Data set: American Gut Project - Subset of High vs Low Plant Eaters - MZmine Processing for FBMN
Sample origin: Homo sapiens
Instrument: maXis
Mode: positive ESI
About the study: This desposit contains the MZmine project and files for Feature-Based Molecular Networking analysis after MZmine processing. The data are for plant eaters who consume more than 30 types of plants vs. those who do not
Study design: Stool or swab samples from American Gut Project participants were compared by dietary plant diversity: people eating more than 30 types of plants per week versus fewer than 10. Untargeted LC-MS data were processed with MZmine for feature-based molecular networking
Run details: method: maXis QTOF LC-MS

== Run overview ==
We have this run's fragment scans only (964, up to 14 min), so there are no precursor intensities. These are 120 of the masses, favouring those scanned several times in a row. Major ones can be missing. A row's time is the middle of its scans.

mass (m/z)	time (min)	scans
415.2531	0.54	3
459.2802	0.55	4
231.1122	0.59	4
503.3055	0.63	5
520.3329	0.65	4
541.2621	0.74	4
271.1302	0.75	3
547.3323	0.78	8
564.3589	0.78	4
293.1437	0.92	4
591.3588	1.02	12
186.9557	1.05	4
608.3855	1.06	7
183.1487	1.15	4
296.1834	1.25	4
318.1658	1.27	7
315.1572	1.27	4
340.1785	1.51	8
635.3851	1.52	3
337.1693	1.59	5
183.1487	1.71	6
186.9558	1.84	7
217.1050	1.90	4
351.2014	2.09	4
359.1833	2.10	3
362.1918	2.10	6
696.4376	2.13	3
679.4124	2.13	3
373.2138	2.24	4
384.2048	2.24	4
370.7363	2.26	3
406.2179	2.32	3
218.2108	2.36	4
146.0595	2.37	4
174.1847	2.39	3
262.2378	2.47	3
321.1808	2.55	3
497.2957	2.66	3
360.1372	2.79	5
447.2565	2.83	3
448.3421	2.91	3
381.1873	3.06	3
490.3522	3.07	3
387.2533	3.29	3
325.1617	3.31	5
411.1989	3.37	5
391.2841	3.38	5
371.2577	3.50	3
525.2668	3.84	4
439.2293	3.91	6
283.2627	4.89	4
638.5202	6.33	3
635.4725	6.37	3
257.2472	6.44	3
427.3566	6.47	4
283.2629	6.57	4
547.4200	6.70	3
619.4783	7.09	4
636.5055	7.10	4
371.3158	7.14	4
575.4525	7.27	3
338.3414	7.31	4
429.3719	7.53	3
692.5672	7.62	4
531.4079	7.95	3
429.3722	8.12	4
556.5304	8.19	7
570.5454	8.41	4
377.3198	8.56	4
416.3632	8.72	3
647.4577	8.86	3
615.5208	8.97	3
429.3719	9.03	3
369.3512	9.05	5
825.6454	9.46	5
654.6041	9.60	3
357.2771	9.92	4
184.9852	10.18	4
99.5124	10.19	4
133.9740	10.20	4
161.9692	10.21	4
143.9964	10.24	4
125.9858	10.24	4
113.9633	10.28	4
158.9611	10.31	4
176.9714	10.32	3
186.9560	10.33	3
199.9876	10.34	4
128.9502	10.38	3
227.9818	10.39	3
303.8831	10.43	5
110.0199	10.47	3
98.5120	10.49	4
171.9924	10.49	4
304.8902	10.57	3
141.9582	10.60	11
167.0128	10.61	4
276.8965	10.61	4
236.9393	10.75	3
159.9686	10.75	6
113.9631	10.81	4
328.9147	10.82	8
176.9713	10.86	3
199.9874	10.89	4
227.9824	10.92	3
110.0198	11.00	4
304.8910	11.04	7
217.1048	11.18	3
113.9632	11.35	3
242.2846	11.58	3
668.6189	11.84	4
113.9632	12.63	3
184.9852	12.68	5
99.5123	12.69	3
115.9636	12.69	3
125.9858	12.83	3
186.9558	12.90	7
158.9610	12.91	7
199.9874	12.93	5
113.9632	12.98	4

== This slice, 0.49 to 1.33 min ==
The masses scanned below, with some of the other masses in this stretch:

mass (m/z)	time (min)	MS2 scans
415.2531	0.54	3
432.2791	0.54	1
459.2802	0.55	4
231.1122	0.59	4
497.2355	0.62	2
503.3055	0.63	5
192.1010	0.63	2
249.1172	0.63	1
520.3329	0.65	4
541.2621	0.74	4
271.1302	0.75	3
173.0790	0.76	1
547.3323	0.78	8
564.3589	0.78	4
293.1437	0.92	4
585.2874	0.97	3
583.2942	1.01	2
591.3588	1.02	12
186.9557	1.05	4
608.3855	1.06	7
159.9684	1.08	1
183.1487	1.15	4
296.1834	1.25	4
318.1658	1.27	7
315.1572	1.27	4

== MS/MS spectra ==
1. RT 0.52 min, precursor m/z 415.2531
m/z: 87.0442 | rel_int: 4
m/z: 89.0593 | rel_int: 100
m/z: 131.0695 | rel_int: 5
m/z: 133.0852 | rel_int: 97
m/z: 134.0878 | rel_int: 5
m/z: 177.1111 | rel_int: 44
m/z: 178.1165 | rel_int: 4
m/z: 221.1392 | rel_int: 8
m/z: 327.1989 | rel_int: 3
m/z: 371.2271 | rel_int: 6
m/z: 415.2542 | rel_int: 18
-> [M+H]+, C18H38O10, OCCOCCOCCOCCOCCOCCOCCOCCOCCO, Nonaethylene glycol [level 2] Regioisomers cannot be ruled out by MS2. Belongs to Organic oxygen compounds / Organooxygen compounds.
Peak assignments: m/z 415.2542 C18H39O10+ (precursor); m/z 371.2271 C16H35O9+; m/z 327.1989 C14H31O8+ from *OCCOCCOCCOCCOCCOCCOCCO; m/z 177.1111 C8H17O4+ from *CCOCCOCCOCCO; m/z 133.0852 C6H13O3+ from *CCOCCOCCO; m/z 131.0695 C6H11O3+; m/z 89.0593 C4H9O2+ from *CCOCCO; m/z 87.0442 C4H7O2+

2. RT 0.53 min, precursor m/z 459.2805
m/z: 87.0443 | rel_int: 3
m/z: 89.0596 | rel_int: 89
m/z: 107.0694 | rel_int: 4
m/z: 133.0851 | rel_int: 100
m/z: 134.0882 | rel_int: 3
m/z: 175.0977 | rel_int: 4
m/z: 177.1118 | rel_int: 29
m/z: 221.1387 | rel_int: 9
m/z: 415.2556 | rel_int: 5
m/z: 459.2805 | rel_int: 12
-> [M+H]+, C20H42O11, OCCOCCOCCOCCOCCOCCOCCOCCOCCOCCO, decaethylene glycol [level 2] Stereochemistry is not determined. (Organic oxygen compounds / Organooxygen compounds).
Peak assignments: m/z 459.2805 C20H43O11+ (precursor); m/z 221.1387 C10H21O5+ from *CCOCCOCCOCCOCCO; m/z 177.1118 C8H17O4+ from *CCOCCOCCOCCO; m/z 133.0851 C6H13O3+ from *CCOCCOCCO; m/z 107.0694 C4H11O3+ from *OCCOCCO; m/z 89.0596 C4H9O2+ from *CCOCCO; m/z 87.0443 C4H7O2+

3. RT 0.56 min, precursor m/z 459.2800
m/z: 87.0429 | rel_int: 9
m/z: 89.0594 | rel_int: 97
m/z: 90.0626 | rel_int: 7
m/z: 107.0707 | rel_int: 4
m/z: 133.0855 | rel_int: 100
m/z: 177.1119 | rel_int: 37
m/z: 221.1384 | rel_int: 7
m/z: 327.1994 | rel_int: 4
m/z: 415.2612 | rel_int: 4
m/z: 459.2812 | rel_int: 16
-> Level 3: C20H42O11 | [M+H]+ | decaethylene glycol or isomer | OCCOCCOCCOCCOCCOCCOCCOCCOCCOCCO. Belongs to Organic oxygen compounds > Organooxygen compounds.
Peak assignments: m/z 459.2812 C20H43O11+ (precursor); m/z 327.1994 C14H31O8+; m/z 221.1384 C10H21O5+; m/z 177.1119 C8H17O4+; m/z 133.0855 C6H13O3+; m/z 107.0707 C4H11O3+; m/z 89.0594 C4H9O2+; m/z 87.0429 C4H7O2+

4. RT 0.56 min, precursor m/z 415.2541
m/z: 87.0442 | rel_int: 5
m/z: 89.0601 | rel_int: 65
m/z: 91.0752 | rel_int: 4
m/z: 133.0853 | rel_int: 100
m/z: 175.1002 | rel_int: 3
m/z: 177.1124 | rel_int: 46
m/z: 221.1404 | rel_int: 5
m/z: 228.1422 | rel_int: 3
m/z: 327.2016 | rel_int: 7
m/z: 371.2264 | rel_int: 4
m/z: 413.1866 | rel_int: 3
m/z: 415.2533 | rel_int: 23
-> [M+H]+ of C18H38O10. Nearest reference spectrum Nonaethylene glycol, C(COCCOCCOCCO)OCCOCCOCCOCCOCCO; the fit is partial, so an isomer is as likely. Class: Organic oxygen compounds > Organooxygen compounds.
Peak assignments: m/z 415.2533 C18H39O10+ (precursor); m/z 371.2264 C16H35O9+; m/z 327.2016 C14H31O8+; m/z 177.1124 C8H17O4+; m/z 133.0853 C6H13O3+; m/z 91.0752 C4H11O2+; m/z 89.0601 C4H9O2+; m/z 87.0442 C4H7O2+

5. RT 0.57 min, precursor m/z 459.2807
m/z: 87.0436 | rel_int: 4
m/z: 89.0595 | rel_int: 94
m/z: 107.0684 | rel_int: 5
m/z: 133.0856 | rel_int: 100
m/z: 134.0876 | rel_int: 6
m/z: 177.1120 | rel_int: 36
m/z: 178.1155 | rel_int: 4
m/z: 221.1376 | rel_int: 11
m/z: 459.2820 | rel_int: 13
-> Level 3: C20H42O11 | [M+H]+ | decaethylene glycol or isomer | C(CO)OCCOCCOCCOCCOCCOCCOCCOCCOCCO. Class: Organic oxygen compounds / Organooxygen compounds.
Peak assignments: m/z 459.2820 C20H43O11+ (precursor); m/z 221.1376 C10H21O5+; m/z 177.1120 C8H17O4+; m/z 133.0856 C6H13O3+; m/z 89.0595 C4H9O2+; m/z 87.0436 C4H7O2+

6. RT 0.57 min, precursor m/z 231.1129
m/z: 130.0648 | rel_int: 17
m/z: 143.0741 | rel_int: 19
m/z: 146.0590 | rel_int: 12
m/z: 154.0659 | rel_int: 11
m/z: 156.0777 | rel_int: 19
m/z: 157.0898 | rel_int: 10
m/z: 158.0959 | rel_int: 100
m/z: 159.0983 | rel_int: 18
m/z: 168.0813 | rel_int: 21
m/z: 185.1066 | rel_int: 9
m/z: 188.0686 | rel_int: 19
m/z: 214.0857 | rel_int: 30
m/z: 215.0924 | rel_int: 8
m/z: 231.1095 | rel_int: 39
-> Level 3: C13H14N2O2 | [M+H]+ | Tetrahydroharman-3-carboxylic acid or isomer | CC1NC(C(=O)O)Cc2c1[nH]c1ccccc21. Belongs to Harmala alkaloids.
Peak assignments: m/z 231.1095 C13H15N2O2+ (precursor); m/z 214.0857 C13H12NO2+; m/z 185.1066 C12H13N2+; m/z 168.0813 C12H10N+; m/z 158.0959 C11H12N+; m/z 146.0590 C9H8NO+; m/z 130.0648 C9H8N+

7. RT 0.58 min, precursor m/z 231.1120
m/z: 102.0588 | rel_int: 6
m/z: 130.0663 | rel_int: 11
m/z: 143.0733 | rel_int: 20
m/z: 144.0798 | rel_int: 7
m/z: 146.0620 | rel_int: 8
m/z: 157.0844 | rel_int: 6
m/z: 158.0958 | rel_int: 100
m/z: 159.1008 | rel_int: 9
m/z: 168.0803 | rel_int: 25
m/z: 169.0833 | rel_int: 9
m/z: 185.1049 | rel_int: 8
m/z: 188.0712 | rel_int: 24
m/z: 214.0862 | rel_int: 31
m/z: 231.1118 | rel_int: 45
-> Likely Tetrahydroharman-3-carboxylic acid, CC1NC(C(=O)O)Cc2c1[nH]c1ccccc21 or a close isomer (C13H14N2O2, [M+H]+). (p = 0.78). Likely class: Harmala alkaloids.
Structure candidates for C13H14N2O2 [M+H]+, most likely first: Tetrahydroharman-3-carboxylic acid, CC1NC(C(=O)O)Cc2c1[nH]c1ccccc21 (0.36); something else (0.64)
Peak assignments: m/z 231.1118 C13H15N2O2+ (precursor); m/z 214.0862 C13H12NO2+; m/z 188.0712 C11H10NO2+; m/z 168.0803 C12H10N+; m/z 158.0958 C11H12N+; m/z 144.0798 C10H10N+; m/z 143.0733 C10H9N+•

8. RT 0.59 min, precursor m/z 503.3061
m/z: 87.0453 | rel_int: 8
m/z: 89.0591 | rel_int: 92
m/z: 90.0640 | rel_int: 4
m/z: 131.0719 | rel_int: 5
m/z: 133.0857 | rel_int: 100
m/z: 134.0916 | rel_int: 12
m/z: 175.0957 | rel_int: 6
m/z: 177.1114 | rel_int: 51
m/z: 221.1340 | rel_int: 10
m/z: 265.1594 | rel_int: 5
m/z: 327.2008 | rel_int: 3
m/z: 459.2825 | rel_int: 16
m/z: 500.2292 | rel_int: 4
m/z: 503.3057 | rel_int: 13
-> undecaethylene glycol, OCCOCCOCCOCCOCCOCCOCCOCCOCCOCCOCCO; C22H46O12, [M+H]+. No standard was run. (p = 0.95). Likely class: Organooxygen compounds.
Structure candidates for C22H46O12 [M+H]+, most likely first: undecaethylene glycol, OCCOCCOCCOCCOCCOCCOCCOCCOCCOCCOCCO (0.95); something else (0.05)
Peak assignments: m/z 503.3057 C22H47O12+ (precursor); m/z 265.1594 C19H21O+; m/z 177.1114 C8H17O4+ from *CCOCCOCCOCCO; m/z 175.0957 C8H15O4+; m/z 133.0857 C6H13O3+ from *CCOCCOCCO; m/z 89.0591 C4H9O2+ from *CCOCCO

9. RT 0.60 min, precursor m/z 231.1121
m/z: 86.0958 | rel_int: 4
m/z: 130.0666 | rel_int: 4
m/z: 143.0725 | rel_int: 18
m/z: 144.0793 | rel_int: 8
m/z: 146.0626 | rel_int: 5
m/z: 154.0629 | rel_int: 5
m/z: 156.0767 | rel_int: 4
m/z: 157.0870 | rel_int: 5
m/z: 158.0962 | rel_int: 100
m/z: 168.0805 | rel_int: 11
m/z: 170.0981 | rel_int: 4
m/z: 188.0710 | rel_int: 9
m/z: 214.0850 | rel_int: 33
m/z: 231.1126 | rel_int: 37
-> Formula C13H14N2O2, ion [M+H]+. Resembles Tetrahydroharman-3-carboxylic acid (CC1NC(C(=O)O)Cc2c1[nH]c1ccccc21) but not peak for peak; possibly an isomer. Class: Harmala alkaloids.
Peak assignments: m/z 231.1126 C13H15N2O2+ (precursor); m/z 214.0850 C13H12NO2+; m/z 188.0710 C11H10NO2+; m/z 168.0805 C12H10N+; m/z 158.0962 C11H12N+; m/z 144.0793 C10H10N+; m/z 143.0725 C10H9N+•

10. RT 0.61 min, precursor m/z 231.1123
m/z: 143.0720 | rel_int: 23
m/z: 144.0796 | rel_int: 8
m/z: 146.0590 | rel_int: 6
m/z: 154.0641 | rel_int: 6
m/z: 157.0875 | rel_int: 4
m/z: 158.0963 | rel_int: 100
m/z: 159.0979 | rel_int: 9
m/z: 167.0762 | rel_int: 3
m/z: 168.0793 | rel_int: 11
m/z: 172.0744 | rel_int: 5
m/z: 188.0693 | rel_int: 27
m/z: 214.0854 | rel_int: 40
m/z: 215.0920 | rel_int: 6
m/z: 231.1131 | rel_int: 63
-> Formula C13H14N2O2, ion [M+H]+. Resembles Tetrahydroharman-3-carboxylic acid (CC1NC(C(=O)O)Cc2c1[nH]c1ccccc21) but not peak for peak; possibly an isomer. Belongs to Alkaloids and derivatives / Harmala alkaloids.
Peak assignments: m/z 231.1131 C13H15N2O2+ (precursor); m/z 214.0854 C13H12NO2+; m/z 188.0693 C11H10NO2+; m/z 172.0744 C11H10NO+; m/z 168.0793 C12H10N+; m/z 158.0963 C11H12N+; m/z 154.0641 C11H8N+; m/z 146.0590 C9H8NO+; m/z 144.0796 C10H10N+; m/z 143.0720 C10H9N+•

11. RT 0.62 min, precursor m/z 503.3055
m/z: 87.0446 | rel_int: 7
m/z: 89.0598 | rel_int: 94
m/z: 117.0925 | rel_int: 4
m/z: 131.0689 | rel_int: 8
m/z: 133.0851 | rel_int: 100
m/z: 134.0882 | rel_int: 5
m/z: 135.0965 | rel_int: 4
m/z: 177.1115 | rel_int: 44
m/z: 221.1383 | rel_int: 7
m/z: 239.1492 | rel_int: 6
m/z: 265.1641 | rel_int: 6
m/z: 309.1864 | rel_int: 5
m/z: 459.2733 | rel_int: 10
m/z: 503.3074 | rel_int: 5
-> Level 2: undecaethylene glycol | C22H46O12 | [M+H]+ | OCCOCCOCCOCCOCCOCCOCCOCCOCCOCCOCCO. Compound class: Organooxygen compounds.
Peak assignments: m/z 503.3074 C22H47O12+ (precursor); m/z 265.1641 C12H25O6+ from *CCOCCOCCOCCOCCOCCO; m/z 239.1492 C10H23O6+ from *OCCOCCOCCOCCOCCO; m/z 221.1383 C10H21O5+ from *CCOCCOCCOCCOCCO; m/z 177.1115 C8H17O4+ from *CCOCCOCCOCCO; m/z 133.0851 C6H13O3+ from *CCOCCOCCO; m/z 131.0689 C6H11O3+; m/z 89.0598 C4H9O2+ from *CCOCCO; m/z 87.0446 C4H7O2+

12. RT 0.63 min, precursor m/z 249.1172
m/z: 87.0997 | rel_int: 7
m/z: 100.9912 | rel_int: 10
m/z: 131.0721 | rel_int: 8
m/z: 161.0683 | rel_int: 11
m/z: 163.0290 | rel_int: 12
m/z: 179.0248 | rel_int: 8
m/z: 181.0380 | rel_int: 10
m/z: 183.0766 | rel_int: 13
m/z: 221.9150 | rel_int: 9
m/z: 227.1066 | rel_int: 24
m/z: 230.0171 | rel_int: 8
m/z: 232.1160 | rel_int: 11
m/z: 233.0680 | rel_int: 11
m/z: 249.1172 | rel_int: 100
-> No annotation.

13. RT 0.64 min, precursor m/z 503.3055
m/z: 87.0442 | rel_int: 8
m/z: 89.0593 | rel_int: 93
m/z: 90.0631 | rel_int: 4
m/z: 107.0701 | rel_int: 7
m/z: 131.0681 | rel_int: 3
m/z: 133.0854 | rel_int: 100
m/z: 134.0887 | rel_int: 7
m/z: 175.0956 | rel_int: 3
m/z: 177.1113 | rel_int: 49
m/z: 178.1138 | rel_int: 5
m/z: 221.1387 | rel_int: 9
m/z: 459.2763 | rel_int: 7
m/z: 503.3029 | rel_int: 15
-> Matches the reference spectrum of undecaethylene glycol. Formula C22H46O12, ion [M+H]+, structure OCCOCCOCCOCCOCCOCCOCCOCCOCCOCCOCCO. Belongs to Organic oxygen compounds > Organooxygen compounds.
Peak assignments: m/z 503.3029 C22H47O12+ (precursor); m/z 221.1387 C10H21O5+ from *CCOCCOCCOCCOCCO; m/z 177.1113 C8H17O4+ from *CCOCCOCCOCCO; m/z 175.0956 C8H15O4+; m/z 133.0854 C6H13O3+ from *CCOCCOCCO; m/z 107.0701 C4H11O3+ from *OCCOCCO; m/z 89.0593 C4H9O2+ from *CCOCCO; m/z 87.0442 C4H7O2+

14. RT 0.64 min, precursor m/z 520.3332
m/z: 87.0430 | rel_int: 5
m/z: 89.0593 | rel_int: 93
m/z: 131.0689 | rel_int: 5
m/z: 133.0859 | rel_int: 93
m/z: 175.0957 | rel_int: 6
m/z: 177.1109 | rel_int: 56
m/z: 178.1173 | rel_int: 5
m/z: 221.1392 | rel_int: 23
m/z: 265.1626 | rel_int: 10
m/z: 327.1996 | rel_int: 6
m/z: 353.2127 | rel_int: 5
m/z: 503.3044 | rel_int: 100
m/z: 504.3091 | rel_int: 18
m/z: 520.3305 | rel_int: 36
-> Elutes with scan 8, and the two masses fit one molecule, C22H46O12, as [M+H]+ there and [M+NH4]+ here. That would make the ion C22H50NO12+.
Peak assignments: m/z 520.3305 C22H50NO12+ (precursor); m/z 503.3044 C22H47O12+; m/z 327.1996 C14H31O8+; m/z 265.1626 C12H25O6+; m/z 221.1392 C13H19NO2+•; m/z 177.1109 C8H17O4+; m/z 175.0957 C8H15O4+; m/z 133.0859 C6H13O3+; m/z 131.0689 C6H11O3+; m/z 89.0593 C4H9O2+; m/z 87.0430 C4H7O2+

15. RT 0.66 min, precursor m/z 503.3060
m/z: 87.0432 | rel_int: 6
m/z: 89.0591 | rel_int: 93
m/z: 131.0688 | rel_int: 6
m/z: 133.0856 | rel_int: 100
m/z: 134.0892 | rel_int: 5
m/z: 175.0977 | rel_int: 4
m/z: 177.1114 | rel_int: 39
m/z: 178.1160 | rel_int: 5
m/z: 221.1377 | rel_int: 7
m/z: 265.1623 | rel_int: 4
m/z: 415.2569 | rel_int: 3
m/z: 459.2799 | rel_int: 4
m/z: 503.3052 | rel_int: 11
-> [M+H]+ of undecaethylene glycol (C22H46O12); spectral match. C(O)COCCOCCOCCOCCOCCOCCOCCOCCOCCOCCO Isomers are not excluded. Class: Organic oxygen compounds > Organooxygen compounds.
Peak assignments: m/z 503.3052 C22H47O12+ (precursor); m/z 265.1623 C12H25O6+ from *CCOCCOCCOCCOCCOCCO; m/z 221.1377 C10H21O5+ from *CCOCCOCCOCCOCCO; m/z 177.1114 C8H17O4+ from *CCOCCOCCOCCO; m/z 133.0856 C6H13O3+ from *CCOCCOCCO; m/z 131.0688 C6H11O3+; m/z 89.0591 C4H9O2+ from *CCOCCO; m/z 87.0432 C4H7O2+

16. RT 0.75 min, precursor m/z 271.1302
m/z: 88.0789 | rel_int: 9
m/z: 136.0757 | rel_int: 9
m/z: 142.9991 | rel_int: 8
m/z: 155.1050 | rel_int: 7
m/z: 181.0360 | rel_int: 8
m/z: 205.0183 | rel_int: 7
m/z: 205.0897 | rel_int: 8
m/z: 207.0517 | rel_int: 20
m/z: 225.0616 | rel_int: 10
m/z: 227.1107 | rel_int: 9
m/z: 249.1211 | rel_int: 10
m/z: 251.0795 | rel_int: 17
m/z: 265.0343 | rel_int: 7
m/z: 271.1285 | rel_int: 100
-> Small ions: 136.0757 C8H10NO+.

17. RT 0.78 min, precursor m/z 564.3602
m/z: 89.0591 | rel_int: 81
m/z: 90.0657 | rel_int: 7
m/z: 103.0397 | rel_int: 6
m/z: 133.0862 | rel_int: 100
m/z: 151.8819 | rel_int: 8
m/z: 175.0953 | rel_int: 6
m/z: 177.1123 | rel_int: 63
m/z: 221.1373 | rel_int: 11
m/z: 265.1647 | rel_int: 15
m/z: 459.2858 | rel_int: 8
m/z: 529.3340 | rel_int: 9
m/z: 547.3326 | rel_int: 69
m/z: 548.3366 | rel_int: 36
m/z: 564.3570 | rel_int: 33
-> Formula C24H50O13, ion [M+NH4]+. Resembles dodecaethylene glycol (C(COCCOCCOCCOCCOCCOCCO)OCCOCCOCCOCCOCCO) but not peak for peak; possibly an isomer. Belongs to Organooxygen compounds.
Peak assignments: m/z 564.3570 C24H54NO13+ (precursor); m/z 547.3326 C24H51O13+; m/z 265.1647 C12H25O6+; m/z 221.1373 C10H21O5+; m/z 177.1123 C8H17O4+; m/z 175.0953 C8H15O4+; m/z 133.0862 C6H13O3+; m/z 89.0591 C4H9O2+

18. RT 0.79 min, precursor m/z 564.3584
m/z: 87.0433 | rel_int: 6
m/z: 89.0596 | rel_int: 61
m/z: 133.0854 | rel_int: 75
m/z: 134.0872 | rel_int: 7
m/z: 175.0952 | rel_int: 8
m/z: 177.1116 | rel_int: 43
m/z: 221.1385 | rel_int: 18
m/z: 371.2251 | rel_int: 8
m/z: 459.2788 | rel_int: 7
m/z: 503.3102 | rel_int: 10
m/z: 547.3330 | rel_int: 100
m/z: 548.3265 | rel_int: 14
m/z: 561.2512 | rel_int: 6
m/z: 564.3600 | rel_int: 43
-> Tentative: dodecaethylene glycol (C24H50O13, [M+NH4]+), O(CCOCCOCCOCCOCCOCCO)CCOCCOCCOCCOCCOCCO, or a close isomer. Compound class: Organic oxygen compounds / Organooxygen compounds.
Peak assignments: m/z 564.3600 C24H54NO13+ (precursor); m/z 547.3330 C24H51O13+; m/z 221.1385 C10H21O5+; m/z 177.1116 C8H17O4+; m/z 175.0952 C8H15O4+; m/z 133.0854 C6H13O3+; m/z 89.0596 C4H9O2+; m/z 87.0433 C4H7O2+

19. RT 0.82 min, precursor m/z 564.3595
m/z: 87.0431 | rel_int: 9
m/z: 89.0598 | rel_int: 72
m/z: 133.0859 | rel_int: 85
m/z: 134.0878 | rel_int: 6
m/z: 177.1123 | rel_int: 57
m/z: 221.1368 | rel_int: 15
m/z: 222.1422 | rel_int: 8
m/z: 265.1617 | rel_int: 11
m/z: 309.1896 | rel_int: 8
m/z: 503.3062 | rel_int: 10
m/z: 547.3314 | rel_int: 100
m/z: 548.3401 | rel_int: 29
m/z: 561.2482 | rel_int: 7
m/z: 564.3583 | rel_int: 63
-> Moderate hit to dodecaethylene glycol, OCCOCCOCCOCCOCCOCCOCCOCCOCCOCCOCCOCCO; C24H50O13 as [M+NH4]+. The formula is firmer than the structure. Belongs to Organic oxygen compounds / Organooxygen compounds.
Peak assignments: m/z 564.3583 C24H54NO13+ (precursor); m/z 547.3314 C24H51O13+; m/z 503.3062 C22H47O12+; m/z 309.1896 C14H29O7+; m/z 221.1368 C10H21O5+; m/z 177.1123 C8H17O4+; m/z 133.0859 C6H13O3+; m/z 89.0598 C4H9O2+; m/z 87.0431 C4H7O2+

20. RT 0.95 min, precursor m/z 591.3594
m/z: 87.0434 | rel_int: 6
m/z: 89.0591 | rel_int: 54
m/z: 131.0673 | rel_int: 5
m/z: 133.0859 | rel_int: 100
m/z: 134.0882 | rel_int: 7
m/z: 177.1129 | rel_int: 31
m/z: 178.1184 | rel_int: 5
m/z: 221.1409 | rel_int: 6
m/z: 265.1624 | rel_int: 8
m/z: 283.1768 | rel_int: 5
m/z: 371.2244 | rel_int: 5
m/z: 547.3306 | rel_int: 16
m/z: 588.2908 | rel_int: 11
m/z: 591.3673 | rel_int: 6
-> HO-PEG13-OH, OCCOCCOCCOCCOCCOCCOCCOCCOCCOCCOCCOCCOCCO; C26H54O14, [M+H]+. No standard was run. (p = 0.90). Likely class: Organooxygen compounds.
Structure candidates for C26H54O14 [M+H]+, most likely first: HO-PEG13-OH, OCCOCCOCCOCCOCCOCCOCCOCCOCCOCCOCCOCCOCCO (0.90); something else (0.10)
Peak assignments: m/z 547.3306 C24H51O13+; m/z 371.2244 C16H35O9+ from *OCCOCCOCCOCCOCCOCCOCCOCCO; m/z 265.1624 C12H25O6+ from *CCOCCOCCOCCOCCOCCO; m/z 133.0859 C6H13O3+ from *CCOCCOCCO; m/z 89.0591 C4H9O2+ from *CCOCCO; m/z 87.0434 C4H7O2+

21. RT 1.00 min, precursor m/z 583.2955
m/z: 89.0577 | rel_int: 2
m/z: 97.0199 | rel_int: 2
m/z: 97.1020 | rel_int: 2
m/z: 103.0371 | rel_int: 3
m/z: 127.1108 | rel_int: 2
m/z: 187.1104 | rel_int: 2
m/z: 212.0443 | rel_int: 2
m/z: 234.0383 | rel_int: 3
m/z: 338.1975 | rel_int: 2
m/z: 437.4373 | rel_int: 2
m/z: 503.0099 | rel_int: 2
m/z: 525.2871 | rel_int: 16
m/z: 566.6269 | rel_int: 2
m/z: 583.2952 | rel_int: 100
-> Best formula C29H36F2N8O3 as [M+H]+; not identified further.
Peak assignments: m/z 583.2952 C29H37F2N8O3+ (precursor); m/z 525.2871 C27H35F2N8O+; m/z 212.0443 C11H6N3O2+; m/z 127.1108 C8H15O+

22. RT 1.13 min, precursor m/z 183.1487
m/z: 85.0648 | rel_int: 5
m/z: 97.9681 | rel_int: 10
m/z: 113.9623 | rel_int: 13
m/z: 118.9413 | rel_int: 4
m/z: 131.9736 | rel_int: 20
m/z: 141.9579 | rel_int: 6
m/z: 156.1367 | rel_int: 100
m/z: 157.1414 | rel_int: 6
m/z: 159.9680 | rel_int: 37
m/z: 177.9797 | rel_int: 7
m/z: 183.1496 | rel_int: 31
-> C10H19N2O+; most likely C10H18N2O as [M+H]+. No structure assigned. (p = 0.91).
Peak assignments: m/z 183.1496 C10H19N2O+ (precursor); m/z 156.1367 C9H18NO+; m/z 85.0648 C5H9O+

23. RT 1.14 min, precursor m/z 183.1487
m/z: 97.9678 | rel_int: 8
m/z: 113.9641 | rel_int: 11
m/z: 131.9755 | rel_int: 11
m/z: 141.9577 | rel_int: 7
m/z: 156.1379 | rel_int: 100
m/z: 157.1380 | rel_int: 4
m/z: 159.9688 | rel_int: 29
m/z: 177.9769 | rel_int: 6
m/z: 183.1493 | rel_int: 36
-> C10H19N2O+; most likely C10H18N2O as [M+H]+. No structure assigned. (p = 0.91).
Peak assignments: m/z 183.1493 C10H19N2O+ (precursor); m/z 156.1379 C9H18NO+

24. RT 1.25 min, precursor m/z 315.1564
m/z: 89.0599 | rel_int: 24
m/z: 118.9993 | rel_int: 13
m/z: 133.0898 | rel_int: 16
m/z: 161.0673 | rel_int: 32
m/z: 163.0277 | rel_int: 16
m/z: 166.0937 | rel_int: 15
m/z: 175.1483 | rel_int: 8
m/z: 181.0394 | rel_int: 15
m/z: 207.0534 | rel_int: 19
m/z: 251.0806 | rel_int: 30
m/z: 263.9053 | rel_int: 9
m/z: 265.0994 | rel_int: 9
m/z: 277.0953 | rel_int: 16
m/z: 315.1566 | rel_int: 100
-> Small ions: 89.0599 C4H9O2+.

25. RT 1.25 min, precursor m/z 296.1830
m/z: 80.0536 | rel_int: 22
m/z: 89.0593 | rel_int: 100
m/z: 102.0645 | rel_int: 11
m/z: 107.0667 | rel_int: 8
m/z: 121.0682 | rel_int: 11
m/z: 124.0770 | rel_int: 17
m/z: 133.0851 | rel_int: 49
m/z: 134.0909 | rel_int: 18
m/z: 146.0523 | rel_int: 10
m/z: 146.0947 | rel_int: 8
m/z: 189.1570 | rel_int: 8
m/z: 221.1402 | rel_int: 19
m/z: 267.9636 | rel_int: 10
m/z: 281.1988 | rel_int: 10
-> Small ions: 89.0593 C4H9O2+.

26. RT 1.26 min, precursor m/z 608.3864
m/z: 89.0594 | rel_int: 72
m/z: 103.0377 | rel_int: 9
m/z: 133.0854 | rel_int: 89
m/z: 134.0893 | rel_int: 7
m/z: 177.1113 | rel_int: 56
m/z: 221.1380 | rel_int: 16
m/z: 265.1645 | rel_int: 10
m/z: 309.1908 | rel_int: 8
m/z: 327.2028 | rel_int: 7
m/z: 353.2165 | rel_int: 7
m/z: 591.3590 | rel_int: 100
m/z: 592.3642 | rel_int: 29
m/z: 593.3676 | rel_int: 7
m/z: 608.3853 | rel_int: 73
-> This mass peaks at the same time as that of scan 20, and the two masses fit one molecule, C26H54O14, as [M+H]+ there and [M+NH4]+ here. Likely HO-PEG13-OH, OCCOCCOCCOCCOCCOCCOCCOCCOCCOCCOCCOCCOCCO (C26H54O14, [M+NH4]+). (p = 0.86). Likely class: Organooxygen compounds.
Structure candidates for C26H54O14 [M+NH4]+, most likely first: HO-PEG13-OH, OCCOCCOCCOCCOCCOCCOCCOCCOCCOCCOCCOCCOCCO (0.86); something else (0.14)
Peak assignments: m/z 608.3853 C26H58NO14+ (precursor); m/z 591.3590 C26H55O14+; m/z 309.1908 C14H29O7+ from *CCOCCOCCOCCOCCOCCOCCO; m/z 265.1645 C12H25O6+ from *CCOCCOCCOCCOCCOCCO; m/z 221.1380 C10H21O5+ from *CCOCCOCCOCCOCCO; m/z 177.1113 C8H17O4+ from *CCOCCOCCOCCO; m/z 133.0854 C6H13O3+ from *CCOCCOCCO; m/z 103.0377 C4H7O3+; m/z 89.0594 C4H9O2+ from *CCOCCO

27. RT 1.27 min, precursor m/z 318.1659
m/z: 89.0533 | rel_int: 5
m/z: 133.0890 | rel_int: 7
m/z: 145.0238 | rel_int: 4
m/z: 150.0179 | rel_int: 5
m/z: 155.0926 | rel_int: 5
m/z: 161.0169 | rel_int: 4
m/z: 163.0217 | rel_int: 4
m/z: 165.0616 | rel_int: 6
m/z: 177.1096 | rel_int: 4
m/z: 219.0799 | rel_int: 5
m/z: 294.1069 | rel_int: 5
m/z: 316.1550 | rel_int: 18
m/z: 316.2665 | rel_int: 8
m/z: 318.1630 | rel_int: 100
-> Unassigned.

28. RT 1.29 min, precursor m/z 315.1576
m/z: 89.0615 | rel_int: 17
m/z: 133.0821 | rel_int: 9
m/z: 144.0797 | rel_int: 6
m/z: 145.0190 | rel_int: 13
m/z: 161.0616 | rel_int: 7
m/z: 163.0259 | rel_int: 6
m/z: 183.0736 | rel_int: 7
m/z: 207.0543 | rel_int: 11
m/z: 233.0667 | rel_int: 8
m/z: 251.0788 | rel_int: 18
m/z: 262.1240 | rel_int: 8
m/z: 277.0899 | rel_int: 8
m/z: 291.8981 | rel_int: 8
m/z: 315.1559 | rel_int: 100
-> Small ions: 144.0797 C10H10N+.

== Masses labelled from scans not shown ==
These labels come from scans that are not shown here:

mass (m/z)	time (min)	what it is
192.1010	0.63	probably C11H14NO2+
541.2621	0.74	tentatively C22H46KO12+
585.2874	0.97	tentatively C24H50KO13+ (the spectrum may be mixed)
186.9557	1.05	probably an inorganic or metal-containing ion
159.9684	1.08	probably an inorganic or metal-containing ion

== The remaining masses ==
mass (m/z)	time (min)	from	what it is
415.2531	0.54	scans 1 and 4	putatively Nonaethylene glycol, C18H38O10 [M+H]+, usually a lab contaminant
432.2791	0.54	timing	probably [M+NH4]+ of the molecule that gives 415.2531 (putatively Nonaethylene glycol), usually a lab contaminant
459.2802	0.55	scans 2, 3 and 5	putatively decaethylene glycol, C20H42O11 [M+H]+, usually a lab contaminant
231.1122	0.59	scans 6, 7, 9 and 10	likely Tetrahydroharman-3-carboxylic acid or an isomer, C13H14N2O2 [M+H]+
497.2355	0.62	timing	probably [M+K]+ of the molecule that gives 459.2802 (putatively decaethylene glycol), usually a lab contaminant
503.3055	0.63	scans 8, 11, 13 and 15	undecaethylene glycol, C22H46O12 [M+H]+, usually a lab contaminant
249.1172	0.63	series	probably an ethoxylated polymer, one of a series with steps of C2H4O
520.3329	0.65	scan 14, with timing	probably [M+NH4]+ of the molecule that gives 503.3055 (undecaethylene glycol), usually a lab contaminant
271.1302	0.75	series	probably an ethoxylated polymer, one of a series with steps of C2H4O
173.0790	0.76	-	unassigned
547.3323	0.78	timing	probably [M+H]+ of the molecule that gives 564.3589 (tentatively dodecaethylene glycol or an isomer), usually a lab contaminant
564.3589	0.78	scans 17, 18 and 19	tentatively dodecaethylene glycol or an isomer, C24H50O13 [M+NH4]+, usually a lab contaminant
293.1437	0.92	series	probably an ethoxylated polymer, one of a series with steps of C2H4O
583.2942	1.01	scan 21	probably C29H36F2N8O3 [M+H]+
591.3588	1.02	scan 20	HO-PEG13-OH, C26H54O14 [M+H]+, usually a lab contaminant
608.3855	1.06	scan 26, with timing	probably [M+NH4]+ of the molecule that gives 591.3588 (HO-PEG13-OH), usually a lab contaminant
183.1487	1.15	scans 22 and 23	probably C10H18N2O [M+H]+
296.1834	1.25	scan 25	unassigned
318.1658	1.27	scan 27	unassigned
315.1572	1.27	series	probably an ethoxylated polymer, one of a series with steps of C2H4O

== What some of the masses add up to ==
- At 0.54 min, 2 masses probably come from one molecule, putatively Nonaethylene glycol (C18H38O10), usually a lab contaminant: 415.2531 [M+H]+ and 432.2791 [M+NH4]+.
- At 0.55 min, 2 masses probably come from one molecule, putatively decaethylene glycol (C20H42O11), usually a lab contaminant: 459.2802 [M+H]+ and 497.2355 [M+K]+.
- At 0.63 min, 2 masses probably come from one molecule, undecaethylene glycol (C22H46O12), usually a lab contaminant: 503.3055 [M+H]+ and 520.3329 [M+NH4]+.
- At 0.78 min, 2 masses probably come from one molecule, tentatively dodecaethylene glycol or an isomer (C24H50O13), usually a lab contaminant: 564.3589 [M+NH4]+ and 547.3323 [M+H]+.
- At 1.02 min, 2 masses probably come from one molecule, HO-PEG13-OH (C26H54O14), usually a lab contaminant: 591.3588 [M+H]+ and 608.3855 [M+NH4]+.